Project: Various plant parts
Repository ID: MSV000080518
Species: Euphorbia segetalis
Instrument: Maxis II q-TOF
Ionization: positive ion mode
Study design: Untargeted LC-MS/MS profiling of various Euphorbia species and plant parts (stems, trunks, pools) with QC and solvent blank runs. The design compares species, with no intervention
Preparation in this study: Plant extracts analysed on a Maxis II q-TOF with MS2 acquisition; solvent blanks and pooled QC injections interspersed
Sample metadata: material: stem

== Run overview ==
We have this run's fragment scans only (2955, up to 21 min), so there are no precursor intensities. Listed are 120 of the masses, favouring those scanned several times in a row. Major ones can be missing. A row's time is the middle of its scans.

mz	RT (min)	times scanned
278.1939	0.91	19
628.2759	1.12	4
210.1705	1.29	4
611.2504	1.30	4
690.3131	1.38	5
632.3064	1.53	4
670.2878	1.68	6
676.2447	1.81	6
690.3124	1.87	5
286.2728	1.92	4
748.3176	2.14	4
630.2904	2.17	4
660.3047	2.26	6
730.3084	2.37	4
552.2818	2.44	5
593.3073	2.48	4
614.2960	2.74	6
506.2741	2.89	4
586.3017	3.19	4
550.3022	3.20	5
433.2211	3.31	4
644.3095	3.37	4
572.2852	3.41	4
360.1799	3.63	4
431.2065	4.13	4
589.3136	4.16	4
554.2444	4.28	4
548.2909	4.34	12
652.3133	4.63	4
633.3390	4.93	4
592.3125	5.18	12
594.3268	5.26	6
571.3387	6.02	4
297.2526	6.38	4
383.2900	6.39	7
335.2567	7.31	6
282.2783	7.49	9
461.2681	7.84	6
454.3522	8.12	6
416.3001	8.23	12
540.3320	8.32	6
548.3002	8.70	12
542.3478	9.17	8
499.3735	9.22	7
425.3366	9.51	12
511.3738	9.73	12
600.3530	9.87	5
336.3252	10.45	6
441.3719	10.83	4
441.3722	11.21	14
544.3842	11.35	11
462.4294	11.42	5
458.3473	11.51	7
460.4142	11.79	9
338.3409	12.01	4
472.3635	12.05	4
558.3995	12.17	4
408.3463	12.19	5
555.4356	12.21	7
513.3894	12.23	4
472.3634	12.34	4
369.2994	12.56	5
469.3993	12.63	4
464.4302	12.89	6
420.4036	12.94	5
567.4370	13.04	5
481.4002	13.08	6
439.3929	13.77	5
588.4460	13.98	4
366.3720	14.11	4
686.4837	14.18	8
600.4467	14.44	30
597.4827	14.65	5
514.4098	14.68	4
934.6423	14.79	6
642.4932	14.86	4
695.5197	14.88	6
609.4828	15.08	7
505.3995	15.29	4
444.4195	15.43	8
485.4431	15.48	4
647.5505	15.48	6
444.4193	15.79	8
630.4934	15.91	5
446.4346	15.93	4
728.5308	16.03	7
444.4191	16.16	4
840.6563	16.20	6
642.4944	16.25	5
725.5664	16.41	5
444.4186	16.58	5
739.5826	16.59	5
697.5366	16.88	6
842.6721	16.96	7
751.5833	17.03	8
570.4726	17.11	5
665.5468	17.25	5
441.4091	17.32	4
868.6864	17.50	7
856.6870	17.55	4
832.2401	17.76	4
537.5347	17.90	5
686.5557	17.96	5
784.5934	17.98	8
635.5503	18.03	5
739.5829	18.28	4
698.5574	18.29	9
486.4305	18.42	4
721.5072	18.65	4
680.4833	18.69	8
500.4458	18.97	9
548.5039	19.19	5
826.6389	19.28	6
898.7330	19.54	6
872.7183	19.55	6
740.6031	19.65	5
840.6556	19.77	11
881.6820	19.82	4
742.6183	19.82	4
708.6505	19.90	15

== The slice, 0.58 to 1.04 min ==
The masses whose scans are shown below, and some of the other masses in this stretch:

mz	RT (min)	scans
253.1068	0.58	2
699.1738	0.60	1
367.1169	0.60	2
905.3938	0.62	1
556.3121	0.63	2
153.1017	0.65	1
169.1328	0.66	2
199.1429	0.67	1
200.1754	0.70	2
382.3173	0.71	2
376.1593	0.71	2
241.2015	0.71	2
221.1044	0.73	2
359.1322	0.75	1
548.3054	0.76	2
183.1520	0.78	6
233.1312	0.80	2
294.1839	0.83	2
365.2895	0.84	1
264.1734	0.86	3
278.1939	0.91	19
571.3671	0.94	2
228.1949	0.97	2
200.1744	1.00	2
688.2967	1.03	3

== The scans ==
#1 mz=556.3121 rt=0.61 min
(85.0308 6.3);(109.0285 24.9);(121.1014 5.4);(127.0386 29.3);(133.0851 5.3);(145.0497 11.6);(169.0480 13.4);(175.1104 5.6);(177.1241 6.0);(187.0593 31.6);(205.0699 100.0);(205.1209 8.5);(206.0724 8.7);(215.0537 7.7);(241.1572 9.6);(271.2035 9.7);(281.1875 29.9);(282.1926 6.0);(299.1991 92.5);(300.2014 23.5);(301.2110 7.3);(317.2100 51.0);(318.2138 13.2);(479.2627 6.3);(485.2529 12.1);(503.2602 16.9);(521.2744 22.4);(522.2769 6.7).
C28H46NO10+; most likely C28H42O10 as [M+NH4]+. No structure assigned. Estimated probability 0.98.
Assigned peaks:
- 109.0285 C6H5O2+
- 121.1014 C9H13+
- 127.0386 C6H7O3+
- 133.0851 C6H13O3+
- 145.0497 C6H9O4+
- 169.0480 C8H9O4+
- 175.1104 C12H15O+
- 187.0593 C8H11O5+
- 205.0699 C8H13O6+
- 205.1209 C13H17O2+
- 215.0537 C9H11O6+
- 241.1572 C17H21O+
- 271.2035 C19H27O+
- 281.1875 C20H25O+
- 299.1991 C20H27O2+
- 317.2100 C20H29O3+
- 479.2627 C26H39O8+ (C2H7NO2 lost)
- 485.2529 C28H37O7+
- 503.2602 C28H39O8+ (2 H2O + NH3 lost)
- 521.2744 C28H41O9+ (H2O + NH3 lost)

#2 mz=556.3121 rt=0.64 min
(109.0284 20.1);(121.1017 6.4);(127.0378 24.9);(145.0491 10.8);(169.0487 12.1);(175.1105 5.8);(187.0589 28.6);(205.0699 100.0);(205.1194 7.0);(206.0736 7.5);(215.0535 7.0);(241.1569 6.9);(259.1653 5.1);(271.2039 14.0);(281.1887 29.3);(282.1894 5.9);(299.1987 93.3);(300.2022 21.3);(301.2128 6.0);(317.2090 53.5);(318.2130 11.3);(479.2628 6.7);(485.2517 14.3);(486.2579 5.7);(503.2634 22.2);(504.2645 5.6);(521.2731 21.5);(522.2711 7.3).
C28H46NO10+; most likely C28H42O10 as [M+NH4]+. No structure assigned. Estimated probability 0.98.
Assigned peaks:
- 109.0284 C6H5O2+
- 121.1017 C9H13+
- 127.0378 C6H7O3+
- 145.0491 C6H9O4+
- 169.0487 C8H9O4+
- 175.1105 C12H15O+
- 187.0589 C8H11O5+
- 205.0699 C8H13O6+
- 215.0535 C9H11O6+
- 241.1569 C17H21O+
- 271.2039 C19H27O+
- 281.1887 C20H25O+
- 299.1987 C20H27O2+
- 301.2128 C20H29O2+
- 317.2090 C20H29O3+
- 479.2628 C26H39O8+ (C2H7NO2 lost)
- 485.2517 C28H37O7+
- 503.2634 C28H39O8+ (2 H2O + NH3 lost)
- 521.2731 C28H41O9+ (H2O + NH3 lost)
- 522.2711 C27H40NO9+

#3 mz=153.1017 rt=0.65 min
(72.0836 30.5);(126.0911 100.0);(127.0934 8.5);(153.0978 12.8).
Best ion formula, uncertain: C8H13N2O+. May be an in-source fragment. Estimated probability 0.86.
Assigned peaks:
- 126.0911 C7H12NO+ (HCN lost)

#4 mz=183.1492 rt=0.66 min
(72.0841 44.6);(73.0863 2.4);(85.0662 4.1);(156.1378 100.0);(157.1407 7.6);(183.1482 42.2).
C10H19N2O+; most likely C10H18N2O as [M+H]+. No structure assigned. Estimated probability 0.99.
Assigned peaks:
- 85.0662 C5H9O+ (C5H10N2 lost)
- 156.1378 C9H18NO+ (HCN lost)
- 183.1482 precursor
Candidates, with the chance of each:
- N-(1-cyano-2-methylpropyl)-3-methylbutanamide, CC(C)CC(=O)NC(C#N)C(C)C as [M+H]+: 0.04
- Valrocemide, CCCC(CCC)C(=O)NCC(N)=O as [M+H-H2O]+: 0.04
- N-(1-cyano-2-methylpropyl)-2,2-dimethylpropanamide, CC(C)C(C#N)NC(=O)C(C)(C)C as [M+H]+: 0.04
- something else: 0.88

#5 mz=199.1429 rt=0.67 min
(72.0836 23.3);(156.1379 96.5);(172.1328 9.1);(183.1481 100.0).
C10H19N2O2+; most likely C10H18N2O2 as [M+H]+. No structure assigned.

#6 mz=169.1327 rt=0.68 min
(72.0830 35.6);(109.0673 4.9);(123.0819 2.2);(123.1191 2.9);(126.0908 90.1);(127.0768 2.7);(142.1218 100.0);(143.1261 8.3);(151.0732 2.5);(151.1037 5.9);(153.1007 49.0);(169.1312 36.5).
C9H17N2O+; most likely C9H16N2O as [M+H]+. No structure assigned. Estimated probability 0.81.
Assigned peaks:
- 126.0908 C7H12NO+ (C2H5N lost)
- 142.1218 C8H16NO+ (HCN lost)
- 153.1007 C8H13N2O+ (CH4 lost)

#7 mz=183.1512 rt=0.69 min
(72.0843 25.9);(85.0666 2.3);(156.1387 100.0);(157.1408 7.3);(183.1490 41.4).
Ion formula C10H19N2O+; adduct and structure open. Estimated probability 0.91.
Assigned peaks:
- 156.1387 C9H18NO+ (HCN lost)
- 183.1490 precursor

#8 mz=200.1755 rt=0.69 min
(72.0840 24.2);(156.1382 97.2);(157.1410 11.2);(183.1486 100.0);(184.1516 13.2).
Ion formula C10H22N3O+; adduct and structure open. Estimated probability 1.00.
Assigned peaks:
- 156.1382 C9H18NO+ (CH4N2 lost)
- 183.1486 C10H19N2O+ (NH3 lost)
Candidates for C10H18N2O [M+NH4]+, with the chance of each:
- N-(1-cyano-2-methylpropyl)-2,2-dimethylpropanamide, CC(C)C(C#N)NC(=O)C(C)(C)C: 0.16
- N-(2-cyanobutan-2-yl)-2,2-dimethylpropanamide, CCC(C)(C#N)NC(=O)C(C)(C)C: 0.10
- N-(1-cyanobutyl)-2,2-dimethylpropanamide, CCCC(C#N)NC(=O)C(C)(C)C: 0.06
- N-(1-cyano-2-methylpropyl)-3-methylbutanamide, CC(C)CC(=O)NC(C#N)C(C)C: 0.05
- something else: 0.63

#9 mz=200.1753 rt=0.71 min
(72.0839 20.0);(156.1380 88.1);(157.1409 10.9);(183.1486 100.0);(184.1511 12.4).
Ion formula C10H22N3O+; adduct and structure open. Estimated probability 1.00.
Assigned peaks:
- 156.1380 C9H18NO+ (CH4N2 lost)
- 183.1486 C10H19N2O+ (NH3 lost)
Candidates for C10H18N2O [M+NH4]+, with the chance of each:
- N-(1-cyano-2-methylpropyl)-2,2-dimethylpropanamide, CC(C)C(C#N)NC(=O)C(C)(C)C: 0.16
- N-(2-cyanobutan-2-yl)-2,2-dimethylpropanamide, CCC(C)(C#N)NC(=O)C(C)(C)C: 0.10
- N-(1-cyanobutyl)-2,2-dimethylpropanamide, CCCC(C#N)NC(=O)C(C)(C)C: 0.06
- N-(1-cyano-2-methylpropyl)-3-methylbutanamide, CC(C)CC(=O)NC(C#N)C(C)C: 0.05
- something else: 0.63

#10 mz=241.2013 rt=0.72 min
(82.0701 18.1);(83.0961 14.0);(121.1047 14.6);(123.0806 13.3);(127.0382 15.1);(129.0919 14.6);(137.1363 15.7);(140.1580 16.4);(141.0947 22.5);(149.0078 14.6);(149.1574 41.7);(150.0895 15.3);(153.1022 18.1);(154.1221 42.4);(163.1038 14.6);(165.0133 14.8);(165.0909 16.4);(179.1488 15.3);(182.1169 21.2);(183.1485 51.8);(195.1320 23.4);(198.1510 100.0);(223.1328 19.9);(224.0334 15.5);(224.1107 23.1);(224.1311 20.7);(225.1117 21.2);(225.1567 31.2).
Ion formula C12H25N4O+; adduct and structure open. Another ion of the same compound would help confirm this. Much of the strong signal is not assigned to this ion.

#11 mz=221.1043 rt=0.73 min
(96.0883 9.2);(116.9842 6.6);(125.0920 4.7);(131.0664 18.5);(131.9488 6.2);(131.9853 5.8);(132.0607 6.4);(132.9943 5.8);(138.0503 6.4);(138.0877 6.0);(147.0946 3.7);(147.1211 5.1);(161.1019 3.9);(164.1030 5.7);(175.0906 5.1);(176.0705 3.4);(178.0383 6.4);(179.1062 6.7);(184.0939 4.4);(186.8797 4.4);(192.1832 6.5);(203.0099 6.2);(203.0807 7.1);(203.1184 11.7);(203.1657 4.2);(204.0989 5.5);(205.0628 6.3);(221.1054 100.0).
Ion formula C10H18KN2O+; adduct and structure open. Another ion of the same compound would help confirm this.

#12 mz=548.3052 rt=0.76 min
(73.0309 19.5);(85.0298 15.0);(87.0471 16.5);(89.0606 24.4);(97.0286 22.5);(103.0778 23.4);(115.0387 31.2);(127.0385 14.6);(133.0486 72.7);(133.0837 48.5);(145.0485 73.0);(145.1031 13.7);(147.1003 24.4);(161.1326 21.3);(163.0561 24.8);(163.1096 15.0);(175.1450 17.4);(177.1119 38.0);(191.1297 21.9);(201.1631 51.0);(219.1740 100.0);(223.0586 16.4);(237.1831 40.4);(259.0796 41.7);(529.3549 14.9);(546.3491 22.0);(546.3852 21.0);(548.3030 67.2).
Ion formula C26H46NO11+; adduct and structure open. Estimated probability 0.96.
Assigned peaks:
- 85.0298 C4H5O2+
- 89.0606 C4H9O2+
- 97.0286 C5H5O2+
- 115.0387 C5H7O3+
- 127.0385 C6H7O3+
- 133.0486 C5H9O4+
- 145.0485 C6H9O4+
- 147.1003 C7H15O3+
- 161.1326 C12H17+
- 163.1096 C11H15O+
- 177.1119 C8H17O4+
- 201.1631 C15H21+
- 219.1740 C15H23O+
- 223.0586 C11H11O5+
- 237.1831 C15H25O2+
- 259.0796 C11H15O7+
- 548.3030 precursor

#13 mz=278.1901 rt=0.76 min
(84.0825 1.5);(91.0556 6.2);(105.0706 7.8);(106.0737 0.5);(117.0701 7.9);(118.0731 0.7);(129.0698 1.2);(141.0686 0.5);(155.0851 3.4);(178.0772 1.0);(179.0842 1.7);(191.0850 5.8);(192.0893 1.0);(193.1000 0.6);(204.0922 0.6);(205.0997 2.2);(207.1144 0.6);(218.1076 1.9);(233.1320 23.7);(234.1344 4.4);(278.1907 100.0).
[M+H]+ of Amitriptyline (C20H23N); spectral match. CN(C)CCC=C1c2ccccc2CCc2ccccc21. Belongs to Dibenzocycloheptenes.
Assigned peaks:
- 84.0825 C5H10N+
- 91.0556 C7H7+ benzyl/tropylium
- 105.0706 C8H9+
- 117.0701 C9H9+
- 129.0698 C10H9+
- 141.0686 C11H9+
- 155.0851 C12H11+
- 179.0842 C14H11+ (C6H13N lost)
- 191.0850 C15H11+ (C5H13N lost)
- 193.1000 C15H13+ (C5H11N lost)
- 205.0997 C16H13+ (C4H11N lost)
- 207.1144 C16H15+ (C4H9N lost)
- 233.1320 C18H17+ (C2H7N lost)
- 278.1907 precursor

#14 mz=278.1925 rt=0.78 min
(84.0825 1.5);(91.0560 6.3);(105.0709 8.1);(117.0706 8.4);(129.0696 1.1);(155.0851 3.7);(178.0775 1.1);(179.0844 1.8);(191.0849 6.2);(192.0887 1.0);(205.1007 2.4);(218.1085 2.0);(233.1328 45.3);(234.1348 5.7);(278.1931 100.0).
[M+H]+ of Amitriptyline (C20H23N); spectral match. CN(C)CCC=C1c2ccccc2CCc2ccccc21. (Benzenoids / Dibenzocycloheptenes).
Assigned peaks:
- 84.0825 C5H10N+
- 91.0560 C7H7+ benzyl/tropylium
- 105.0709 C8H9+
- 117.0706 C9H9+
- 155.0851 C12H11+
- 179.0844 C14H11+ (C6H13N lost)
- 191.0849 C15H11+ (C5H13N lost)
- 205.1007 C16H13+ (C4H11N lost)
- 233.1328 C18H17+ (C2H7N lost)
- 278.1931 precursor

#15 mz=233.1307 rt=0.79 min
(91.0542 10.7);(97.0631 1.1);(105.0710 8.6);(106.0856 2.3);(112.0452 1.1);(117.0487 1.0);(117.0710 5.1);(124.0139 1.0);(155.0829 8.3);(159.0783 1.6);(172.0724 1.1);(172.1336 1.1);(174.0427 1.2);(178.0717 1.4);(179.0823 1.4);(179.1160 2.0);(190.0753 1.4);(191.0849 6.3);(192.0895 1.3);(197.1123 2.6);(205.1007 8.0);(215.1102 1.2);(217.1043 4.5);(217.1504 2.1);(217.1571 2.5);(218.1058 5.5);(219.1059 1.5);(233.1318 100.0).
Ion formula C18H17+; adduct and structure open. This scan alone may not settle the call.

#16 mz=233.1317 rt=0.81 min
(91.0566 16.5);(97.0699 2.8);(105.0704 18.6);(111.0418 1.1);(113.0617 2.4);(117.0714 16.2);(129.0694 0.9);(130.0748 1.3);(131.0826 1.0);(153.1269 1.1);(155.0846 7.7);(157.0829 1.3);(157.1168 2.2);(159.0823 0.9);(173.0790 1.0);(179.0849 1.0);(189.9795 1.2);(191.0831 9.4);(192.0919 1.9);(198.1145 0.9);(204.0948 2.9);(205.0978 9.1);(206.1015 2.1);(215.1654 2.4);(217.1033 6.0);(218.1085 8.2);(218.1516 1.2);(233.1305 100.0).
Ion formula C18H17+; adduct and structure open. May be an in-source fragment. Estimated probability 1.00.
Assigned peaks:
- 105.0704 C8H9+
- 117.0714 C9H9+
- 129.0694 C10H9+
- 155.0846 C12H11+ (C6H6 lost)
- 179.0849 C14H11+ (C4H6 lost)
- 191.0831 C15H11+ (C3H6 lost)
- 217.1033 C17H13+ (CH4 lost)
- 233.1305 precursor

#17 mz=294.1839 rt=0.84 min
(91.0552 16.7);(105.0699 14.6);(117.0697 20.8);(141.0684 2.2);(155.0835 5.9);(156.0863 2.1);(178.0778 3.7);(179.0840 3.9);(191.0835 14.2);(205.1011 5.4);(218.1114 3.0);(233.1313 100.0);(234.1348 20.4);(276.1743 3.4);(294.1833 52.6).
Ion formula C20H24NO+; adduct and structure open. Estimated probability 1.00. Class: Dibenzocycloheptenes.
Assigned peaks:
- 91.0552 C7H7+
- 105.0699 C8H9+
- 117.0697 C9H9+
- 155.0835 C12H11+
- 191.0835 C15H11+
- 205.1011 C16H13+ (C4H11NO lost)
- 233.1313 C18H17+ (C2H7NO lost)
- 294.1833 precursor

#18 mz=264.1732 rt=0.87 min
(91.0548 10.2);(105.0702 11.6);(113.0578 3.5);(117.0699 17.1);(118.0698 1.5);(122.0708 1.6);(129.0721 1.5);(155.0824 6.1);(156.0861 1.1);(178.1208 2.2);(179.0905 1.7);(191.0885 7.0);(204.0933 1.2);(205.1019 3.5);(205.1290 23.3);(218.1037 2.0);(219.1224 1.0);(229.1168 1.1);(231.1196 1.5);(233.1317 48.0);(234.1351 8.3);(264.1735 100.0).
Ion formula C19H22N+; adduct and structure open. Estimated probability 0.93. Class: Dibenzocycloheptenes. This scan alone may not settle the call.
Assigned peaks:
- 91.0548 C7H7+
- 105.0702 C8H9+
- 117.0699 C9H9+
- 205.1019 C16H13+ (C3H9N lost)
- 233.1317 C18H17+ (CH5N lost)
- 264.1735 precursor

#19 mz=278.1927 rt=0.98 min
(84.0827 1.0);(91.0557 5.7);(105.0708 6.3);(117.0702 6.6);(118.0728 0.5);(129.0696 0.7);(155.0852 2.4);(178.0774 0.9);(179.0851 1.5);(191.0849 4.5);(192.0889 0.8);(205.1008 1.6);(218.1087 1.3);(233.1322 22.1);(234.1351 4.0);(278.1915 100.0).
Level 2: Amitriptyline | C20H23N | [M+H]+ | CN(C)CCC=C1c2ccccc2CCc2ccccc21. Compound class: Benzenoids / Dibenzocycloheptenes.
Assigned peaks:
- 91.0557 C7H7+ benzyl/tropylium
- 105.0708 C8H9+
- 117.0702 C9H9+
- 155.0852 C12H11+
- 179.0851 C14H11+ (C6H13N lost)
- 191.0849 C15H11+ (C5H13N lost)
- 205.1008 C16H13+ (C4H11N lost)
- 233.1322 C18H17+ (C2H7N lost)
- 278.1915 precursor

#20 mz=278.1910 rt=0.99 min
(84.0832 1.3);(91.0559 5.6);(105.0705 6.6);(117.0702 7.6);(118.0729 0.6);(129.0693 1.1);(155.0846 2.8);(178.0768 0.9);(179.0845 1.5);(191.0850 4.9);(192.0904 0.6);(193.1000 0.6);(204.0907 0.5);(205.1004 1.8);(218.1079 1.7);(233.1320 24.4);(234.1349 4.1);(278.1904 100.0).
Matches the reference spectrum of Amitriptyline. Formula C20H23N, ion [M+H]+, structure CN(C)CCC=C1c2ccccc2CCc2ccccc21. A positional isomer or stereoisomer could give the same spectrum. (Dibenzocycloheptenes).
Assigned peaks:
- 91.0559 C7H7+ benzyl/tropylium
- 105.0705 C8H9+
- 117.0702 C9H9+
- 129.0693 C10H9+
- 155.0846 C12H11+
- 179.0845 C14H11+ (C6H13N lost)
- 191.0850 C15H11+ (C5H13N lost)
- 193.1000 C15H13+ (C5H11N lost)
- 205.1004 C16H13+ (C4H11N lost)
- 233.1320 C18H17+ (C2H7N lost)
- 278.1904 precursor

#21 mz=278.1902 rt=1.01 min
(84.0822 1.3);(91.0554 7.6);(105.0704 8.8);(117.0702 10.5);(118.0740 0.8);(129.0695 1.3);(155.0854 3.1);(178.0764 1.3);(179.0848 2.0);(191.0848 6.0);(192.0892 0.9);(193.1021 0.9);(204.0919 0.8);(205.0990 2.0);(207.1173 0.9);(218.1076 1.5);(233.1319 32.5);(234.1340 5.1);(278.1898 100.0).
C20H23N, seen as [M+H]+. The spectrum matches Amitriptyline, CN(C)CCC=C1c2ccccc2CCc2ccccc21 (MSI level 2). Compound class: Dibenzocycloheptenes.
Assigned peaks:
- 84.0822 C5H10N+
- 91.0554 C7H7+ benzyl/tropylium
- 105.0704 C8H9+
- 117.0702 C9H9+
- 129.0695 C10H9+
- 155.0854 C12H11+
- 179.0848 C14H11+ (C6H13N lost)
- 191.0848 C15H11+ (C5H13N lost)
- 193.1021 C15H13+ (C5H11N lost)
- 205.0990 C16H13+ (C4H11N lost)
- 207.1173 C16H15+ (C4H9N lost)
- 233.1319 C18H17+ (C2H7N lost)
- 278.1898 precursor

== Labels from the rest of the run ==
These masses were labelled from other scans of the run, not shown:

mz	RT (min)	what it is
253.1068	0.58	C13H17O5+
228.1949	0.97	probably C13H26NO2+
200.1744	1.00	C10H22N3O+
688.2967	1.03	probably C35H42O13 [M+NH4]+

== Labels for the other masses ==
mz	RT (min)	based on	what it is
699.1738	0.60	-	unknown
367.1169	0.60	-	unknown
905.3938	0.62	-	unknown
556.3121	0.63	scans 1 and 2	probably C28H42O10 [M+NH4]+
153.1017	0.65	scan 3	tentatively C8H13N2O+
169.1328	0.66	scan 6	probably C9H16N2O [M+H]+
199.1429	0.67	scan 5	probably C10H18N2O2 [M+H]+
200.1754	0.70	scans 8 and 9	C10H22N3O+
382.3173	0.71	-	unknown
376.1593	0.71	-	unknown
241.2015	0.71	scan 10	probably C12H25N4O+ (the spectrum may be mixed)
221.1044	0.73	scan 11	probably C10H18KN2O+
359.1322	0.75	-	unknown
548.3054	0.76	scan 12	C26H46NO11+
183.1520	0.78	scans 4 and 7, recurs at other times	probably C10H18N2O [M+H]+ (perhaps background, or a peak's tail)
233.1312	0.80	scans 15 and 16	probably C18H17+
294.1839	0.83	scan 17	C20H24NO+
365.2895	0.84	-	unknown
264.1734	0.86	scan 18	probably C19H22N+
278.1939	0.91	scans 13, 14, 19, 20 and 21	putatively Amitriptyline, C20H23N [M+H]+
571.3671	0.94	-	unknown